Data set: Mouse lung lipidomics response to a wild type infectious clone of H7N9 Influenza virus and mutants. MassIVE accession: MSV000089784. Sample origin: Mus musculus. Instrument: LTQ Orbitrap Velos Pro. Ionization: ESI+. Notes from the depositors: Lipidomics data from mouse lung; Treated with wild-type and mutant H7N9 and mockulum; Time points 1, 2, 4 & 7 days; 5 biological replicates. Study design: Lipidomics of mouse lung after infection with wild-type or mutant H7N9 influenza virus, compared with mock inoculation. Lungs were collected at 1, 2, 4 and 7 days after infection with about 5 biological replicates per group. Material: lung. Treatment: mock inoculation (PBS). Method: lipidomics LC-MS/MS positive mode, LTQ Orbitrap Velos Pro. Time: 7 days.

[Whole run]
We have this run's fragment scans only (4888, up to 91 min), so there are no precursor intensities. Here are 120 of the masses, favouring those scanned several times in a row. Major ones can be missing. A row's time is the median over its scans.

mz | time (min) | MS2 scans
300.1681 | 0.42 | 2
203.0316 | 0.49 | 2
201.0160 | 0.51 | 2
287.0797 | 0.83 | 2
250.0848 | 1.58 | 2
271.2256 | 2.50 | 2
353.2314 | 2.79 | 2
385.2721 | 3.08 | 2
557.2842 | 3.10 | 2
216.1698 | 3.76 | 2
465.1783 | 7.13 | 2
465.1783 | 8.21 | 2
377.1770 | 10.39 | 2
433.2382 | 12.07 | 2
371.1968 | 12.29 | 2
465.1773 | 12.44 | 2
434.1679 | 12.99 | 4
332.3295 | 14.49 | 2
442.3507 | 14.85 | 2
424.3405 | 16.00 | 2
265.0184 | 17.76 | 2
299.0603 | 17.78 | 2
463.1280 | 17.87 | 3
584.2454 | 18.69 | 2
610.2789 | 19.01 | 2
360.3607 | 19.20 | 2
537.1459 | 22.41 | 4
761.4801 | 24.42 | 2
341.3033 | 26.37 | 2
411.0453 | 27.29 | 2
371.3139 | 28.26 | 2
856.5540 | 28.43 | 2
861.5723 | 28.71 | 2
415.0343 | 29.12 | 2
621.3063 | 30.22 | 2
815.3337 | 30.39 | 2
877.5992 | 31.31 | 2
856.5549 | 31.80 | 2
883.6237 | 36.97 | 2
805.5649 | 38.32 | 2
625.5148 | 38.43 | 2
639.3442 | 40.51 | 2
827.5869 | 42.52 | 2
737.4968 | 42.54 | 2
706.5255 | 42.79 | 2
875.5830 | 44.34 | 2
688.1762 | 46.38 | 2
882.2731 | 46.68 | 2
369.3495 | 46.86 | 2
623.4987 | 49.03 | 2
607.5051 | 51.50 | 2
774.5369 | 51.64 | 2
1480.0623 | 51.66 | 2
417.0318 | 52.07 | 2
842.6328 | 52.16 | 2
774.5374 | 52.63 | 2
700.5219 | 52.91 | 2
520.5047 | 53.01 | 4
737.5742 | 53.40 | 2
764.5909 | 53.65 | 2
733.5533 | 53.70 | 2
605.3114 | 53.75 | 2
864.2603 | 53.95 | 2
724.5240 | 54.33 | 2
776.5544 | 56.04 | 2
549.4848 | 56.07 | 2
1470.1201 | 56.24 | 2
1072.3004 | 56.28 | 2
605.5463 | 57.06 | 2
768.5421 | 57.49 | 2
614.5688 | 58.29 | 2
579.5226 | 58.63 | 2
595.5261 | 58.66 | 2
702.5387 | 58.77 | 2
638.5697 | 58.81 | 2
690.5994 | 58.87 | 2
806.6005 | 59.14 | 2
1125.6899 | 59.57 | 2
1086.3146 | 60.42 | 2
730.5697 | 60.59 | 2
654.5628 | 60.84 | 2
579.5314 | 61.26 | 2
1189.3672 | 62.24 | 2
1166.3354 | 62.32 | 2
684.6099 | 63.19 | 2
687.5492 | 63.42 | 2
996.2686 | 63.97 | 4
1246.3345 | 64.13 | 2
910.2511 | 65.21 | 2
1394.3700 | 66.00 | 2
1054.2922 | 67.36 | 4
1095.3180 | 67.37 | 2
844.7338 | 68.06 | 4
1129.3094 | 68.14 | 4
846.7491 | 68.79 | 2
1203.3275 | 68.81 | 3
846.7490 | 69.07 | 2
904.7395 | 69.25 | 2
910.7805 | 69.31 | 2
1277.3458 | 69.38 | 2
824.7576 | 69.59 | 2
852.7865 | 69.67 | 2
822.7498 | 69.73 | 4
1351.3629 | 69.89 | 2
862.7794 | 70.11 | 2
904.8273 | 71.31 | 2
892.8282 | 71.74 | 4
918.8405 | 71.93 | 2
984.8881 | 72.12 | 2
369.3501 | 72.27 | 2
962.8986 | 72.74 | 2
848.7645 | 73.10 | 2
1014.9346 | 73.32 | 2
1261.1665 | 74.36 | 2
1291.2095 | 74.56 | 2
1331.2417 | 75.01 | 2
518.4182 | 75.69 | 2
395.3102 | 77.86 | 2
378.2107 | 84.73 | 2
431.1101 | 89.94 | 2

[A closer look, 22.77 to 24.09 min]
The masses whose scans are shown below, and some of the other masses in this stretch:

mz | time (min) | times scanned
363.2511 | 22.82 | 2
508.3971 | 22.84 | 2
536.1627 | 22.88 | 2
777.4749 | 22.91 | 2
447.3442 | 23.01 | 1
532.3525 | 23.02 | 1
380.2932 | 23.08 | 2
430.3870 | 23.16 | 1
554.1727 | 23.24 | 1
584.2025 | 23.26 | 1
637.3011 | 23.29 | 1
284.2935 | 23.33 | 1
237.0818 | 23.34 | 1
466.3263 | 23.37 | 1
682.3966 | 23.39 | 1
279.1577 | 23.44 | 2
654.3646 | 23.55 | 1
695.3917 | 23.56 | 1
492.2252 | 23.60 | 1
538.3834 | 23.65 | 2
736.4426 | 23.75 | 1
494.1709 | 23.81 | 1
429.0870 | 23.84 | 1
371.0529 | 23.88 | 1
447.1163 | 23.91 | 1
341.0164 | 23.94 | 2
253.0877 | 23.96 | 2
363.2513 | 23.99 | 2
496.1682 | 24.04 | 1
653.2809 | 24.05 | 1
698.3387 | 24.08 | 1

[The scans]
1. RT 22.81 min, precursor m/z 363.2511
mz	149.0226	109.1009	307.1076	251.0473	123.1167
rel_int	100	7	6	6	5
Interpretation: Ion C22H35O4+, likely [M+H]+ of C22H34O4; structure open. A better scan would help confirm this. (p = 0.91).
Annotated peaks: m/z 109.1009 C8H13+ | m/z 123.1167 C9H15+ | m/z 149.0226 C8H5O3+

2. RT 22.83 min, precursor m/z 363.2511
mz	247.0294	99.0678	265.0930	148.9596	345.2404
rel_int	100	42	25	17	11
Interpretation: The ion is C22H35O4+. A better scan would help confirm this. Some main peaks are unassigned, so the spectrum may be mixed.

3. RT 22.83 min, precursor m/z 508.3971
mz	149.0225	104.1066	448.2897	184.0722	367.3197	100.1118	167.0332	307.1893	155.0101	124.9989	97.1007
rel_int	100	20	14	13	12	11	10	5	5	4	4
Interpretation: Ion formula probably C30H54NO5+. A better scan would help confirm this. (p = 0.69).
Annotated peaks: m/z 97.1007 C7H13+ | m/z 100.1118 C6H14N+ | m/z 104.1066 C5H14NO+ | m/z 149.0225 C8H5O3+ | m/z 167.0332 C8H7O4+ | m/z 307.1893 C18H27O4+ | m/z 367.3197 C23H43O3+

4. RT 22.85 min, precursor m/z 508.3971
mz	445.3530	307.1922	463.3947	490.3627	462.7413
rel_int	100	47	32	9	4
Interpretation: Ion formula probably C30H54NO5+. A better scan would help confirm this. (p = 0.69).
Annotated peaks: m/z 445.3530 C28H47NO3+•

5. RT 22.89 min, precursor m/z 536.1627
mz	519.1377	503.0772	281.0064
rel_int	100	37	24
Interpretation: Likely siloxane background ion. A better scan would help confirm this. (p = 0.93)

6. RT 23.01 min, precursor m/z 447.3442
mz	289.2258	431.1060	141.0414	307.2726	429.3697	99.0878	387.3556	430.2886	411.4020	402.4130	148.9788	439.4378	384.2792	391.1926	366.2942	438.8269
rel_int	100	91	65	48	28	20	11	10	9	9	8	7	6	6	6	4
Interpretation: Ion formula probably C28H47O4+. A better scan would help confirm this. Some main peaks are unassigned, so the spectrum may be mixed.

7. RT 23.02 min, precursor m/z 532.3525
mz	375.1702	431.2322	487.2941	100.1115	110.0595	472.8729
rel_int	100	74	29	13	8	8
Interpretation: Mass differences fit C2H7N to 487.2941. By mass alone: 110.0595 C6H8NO+, 100.1115 C6H14N+.

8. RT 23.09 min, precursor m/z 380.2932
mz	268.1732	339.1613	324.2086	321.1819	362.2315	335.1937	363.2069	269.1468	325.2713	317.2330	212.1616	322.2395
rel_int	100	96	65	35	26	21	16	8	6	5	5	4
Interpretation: The ion is C26H38NO+. A better scan would help confirm this. Some main peaks are unassigned, so the spectrum may be mixed.

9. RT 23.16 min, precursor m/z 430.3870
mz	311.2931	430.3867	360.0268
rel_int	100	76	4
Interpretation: Ion formula probably C25H52NO4+. (p = 0.66).
Annotated peaks: m/z 311.2931 C20H39O2+ | m/z 430.3867 precursor

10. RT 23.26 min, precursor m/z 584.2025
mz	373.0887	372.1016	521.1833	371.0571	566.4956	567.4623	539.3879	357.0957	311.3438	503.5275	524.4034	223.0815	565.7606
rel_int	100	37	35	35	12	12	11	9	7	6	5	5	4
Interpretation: Ion C29H32ClFN5O5+, likely [M+H]+ of C29H31ClFN5O5; structure open. A better scan would help confirm this. (p = 0.71).
Annotated peaks: m/z 223.0815 C9H11N4O3+ | m/z 371.0571 C19H13ClFN2O3+ | m/z 373.0887 C23H15ClFN2+

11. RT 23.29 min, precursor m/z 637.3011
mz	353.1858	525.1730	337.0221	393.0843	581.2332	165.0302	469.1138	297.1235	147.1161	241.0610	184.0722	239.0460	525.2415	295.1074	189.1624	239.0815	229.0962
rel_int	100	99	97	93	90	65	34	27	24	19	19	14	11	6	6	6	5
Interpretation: By mass alone: 147.1161 C11H15+. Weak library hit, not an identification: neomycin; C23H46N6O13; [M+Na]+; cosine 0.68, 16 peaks.

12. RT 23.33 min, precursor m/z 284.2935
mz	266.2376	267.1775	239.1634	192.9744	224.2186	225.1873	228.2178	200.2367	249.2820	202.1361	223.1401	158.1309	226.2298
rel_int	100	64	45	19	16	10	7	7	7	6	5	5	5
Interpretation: Ion formula probably C18H38NO+. Some main peaks are unassigned, so the spectrum may be mixed.

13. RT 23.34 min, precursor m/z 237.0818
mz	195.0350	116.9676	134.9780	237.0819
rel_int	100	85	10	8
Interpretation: Likely inorganic or metal-containing ion. (p = 0.93)

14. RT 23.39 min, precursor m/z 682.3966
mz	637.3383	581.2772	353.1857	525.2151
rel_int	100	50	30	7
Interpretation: Mass differences fit C2H7N to 637.3383.

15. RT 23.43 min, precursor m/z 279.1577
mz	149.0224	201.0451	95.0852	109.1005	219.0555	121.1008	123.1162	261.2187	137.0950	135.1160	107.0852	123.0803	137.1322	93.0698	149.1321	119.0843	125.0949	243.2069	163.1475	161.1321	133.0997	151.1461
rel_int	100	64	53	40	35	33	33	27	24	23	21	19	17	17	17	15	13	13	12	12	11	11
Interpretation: Ion C16H23O4+, likely [M+H]+ of C16H22O4; structure open. (p = 0.95).
Annotated peaks: m/z 93.0698 C7H9+ | m/z 95.0852 C7H11+ | m/z 107.0852 C8H11+ | m/z 109.1005 C8H13+ | m/z 119.0843 C9H11+ | m/z 121.1008 C9H13+ | m/z 123.0803 C8H11O+ | m/z 123.1162 C9H15+ | m/z 125.0949 C8H13O+ | m/z 133.0997 C10H13+ | m/z 135.1160 C10H15+ | m/z 137.0950 C9H13O+ | m/z 137.1322 C10H17+ | m/z 149.0224 C8H5O3+ | m/z 149.1321 C11H17+ | m/z 161.1321 C12H17+ | m/z 163.1475 C12H19+

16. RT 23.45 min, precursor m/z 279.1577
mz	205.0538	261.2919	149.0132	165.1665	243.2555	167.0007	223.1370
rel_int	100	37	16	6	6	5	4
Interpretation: The ion is C16H23O4+. A better scan would help confirm this. Some main peaks are unassigned, so the spectrum may be mixed.

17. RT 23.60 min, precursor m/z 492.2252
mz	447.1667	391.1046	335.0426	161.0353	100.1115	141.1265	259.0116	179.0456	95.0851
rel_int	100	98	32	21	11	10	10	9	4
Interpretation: Mass differences fit C2H7N to 447.1667. By mass alone: 100.1115 C6H14N+.

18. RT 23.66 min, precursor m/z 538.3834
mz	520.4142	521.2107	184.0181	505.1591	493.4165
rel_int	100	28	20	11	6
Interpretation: The ion is C27H57NO7P+. A better scan would help confirm this. Some main peaks are unassigned, so the spectrum may be mixed.

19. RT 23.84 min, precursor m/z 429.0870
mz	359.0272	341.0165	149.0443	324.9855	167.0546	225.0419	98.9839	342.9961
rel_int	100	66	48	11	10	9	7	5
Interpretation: Likely siloxane background ion. (p = 0.95)

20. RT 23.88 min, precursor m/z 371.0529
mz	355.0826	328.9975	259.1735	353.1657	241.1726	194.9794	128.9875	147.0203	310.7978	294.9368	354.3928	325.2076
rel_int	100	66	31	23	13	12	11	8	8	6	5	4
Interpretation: Likely metal adduct ion. A better scan would help confirm this. (p = 0.68)

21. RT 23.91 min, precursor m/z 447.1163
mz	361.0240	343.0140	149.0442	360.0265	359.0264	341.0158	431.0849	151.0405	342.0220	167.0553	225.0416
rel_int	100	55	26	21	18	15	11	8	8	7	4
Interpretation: Unassigned.

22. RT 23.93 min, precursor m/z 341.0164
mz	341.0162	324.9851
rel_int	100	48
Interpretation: Ranked ion formulas (unconfirmed): C10H15O9P2+, score 0.49.

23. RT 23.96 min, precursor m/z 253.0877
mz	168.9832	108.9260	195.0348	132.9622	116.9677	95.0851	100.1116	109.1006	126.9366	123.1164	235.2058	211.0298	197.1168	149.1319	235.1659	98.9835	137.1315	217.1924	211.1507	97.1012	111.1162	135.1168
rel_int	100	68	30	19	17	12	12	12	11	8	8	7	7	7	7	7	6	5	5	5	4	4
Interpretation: By mass alone: 149.1319 C11H17+, 123.1164 C9H15+, 109.1006 C8H13+, 95.0851 C7H11+.

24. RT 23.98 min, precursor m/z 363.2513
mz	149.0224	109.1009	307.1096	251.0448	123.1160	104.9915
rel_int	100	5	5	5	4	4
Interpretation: Ranked ion formulas (unconfirmed): C22H35O4+, score 0.64. Top candidate: [M+H]+ of C22H34O4. Under C22H35O4+: fragment formulas: 149.0224 C8H5O3+, 123.1160 C9H15+, 109.1009 C8H13+.

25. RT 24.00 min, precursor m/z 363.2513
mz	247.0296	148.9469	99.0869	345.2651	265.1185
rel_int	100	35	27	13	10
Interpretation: The ion is C22H35O4+. A better scan would help confirm this. Some main peaks are unassigned, so the spectrum may be mixed.

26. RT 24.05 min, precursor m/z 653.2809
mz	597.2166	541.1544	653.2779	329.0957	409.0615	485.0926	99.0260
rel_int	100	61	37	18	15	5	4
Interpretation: Ranked ion formulas (unconfirmed): C29H49O14S+, score 0.23.

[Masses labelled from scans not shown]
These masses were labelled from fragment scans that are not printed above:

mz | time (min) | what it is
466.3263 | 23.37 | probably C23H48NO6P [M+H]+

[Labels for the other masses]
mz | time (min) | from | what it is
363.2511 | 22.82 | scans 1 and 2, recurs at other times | probably C22H34O4 [M+H]+ (perhaps background, or a peak's tail)
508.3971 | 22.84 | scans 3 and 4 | tentatively C30H54NO5+
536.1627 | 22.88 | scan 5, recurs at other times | probably a siloxane background ion (perhaps background, or a peak's tail)
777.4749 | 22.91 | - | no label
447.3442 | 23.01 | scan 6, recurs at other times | tentatively C28H47O4+ (the spectrum may be mixed) (perhaps background, or a peak's tail)
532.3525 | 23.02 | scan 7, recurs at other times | no label (perhaps background, or a peak's tail)
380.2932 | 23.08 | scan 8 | probably C26H38NO+ (the spectrum may be mixed)
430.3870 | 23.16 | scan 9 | tentatively C25H52NO4+
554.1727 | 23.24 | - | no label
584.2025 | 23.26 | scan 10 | probably C29H31ClFN5O5 [M+H]+
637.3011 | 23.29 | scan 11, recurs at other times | no label (perhaps background, or a peak's tail)
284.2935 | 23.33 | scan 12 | tentatively C18H38NO+ (the spectrum may be mixed)
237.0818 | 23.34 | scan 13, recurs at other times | probably an inorganic or metal-containing ion (perhaps background, or a peak's tail)
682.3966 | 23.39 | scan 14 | no label
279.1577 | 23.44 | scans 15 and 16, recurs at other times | probably C16H22O4 [M+H]+ (perhaps background, or a peak's tail)
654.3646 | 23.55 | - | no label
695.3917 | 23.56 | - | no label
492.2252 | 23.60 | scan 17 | no label
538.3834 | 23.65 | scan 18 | probably C27H57NO7P+ (the spectrum may be mixed)
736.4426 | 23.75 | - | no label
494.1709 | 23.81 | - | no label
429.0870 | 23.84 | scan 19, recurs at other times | probably a siloxane background ion (perhaps background, or a peak's tail)
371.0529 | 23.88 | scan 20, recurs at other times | probably a metal adduct ion (perhaps background, or a peak's tail)
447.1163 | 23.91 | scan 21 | no label
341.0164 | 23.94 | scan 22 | no label
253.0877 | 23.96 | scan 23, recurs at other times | no label (perhaps background, or a peak's tail)
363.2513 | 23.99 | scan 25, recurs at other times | probably C22H35O4+ (the spectrum may be mixed) (perhaps background, or a peak's tail)
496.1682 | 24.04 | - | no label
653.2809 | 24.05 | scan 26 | no label
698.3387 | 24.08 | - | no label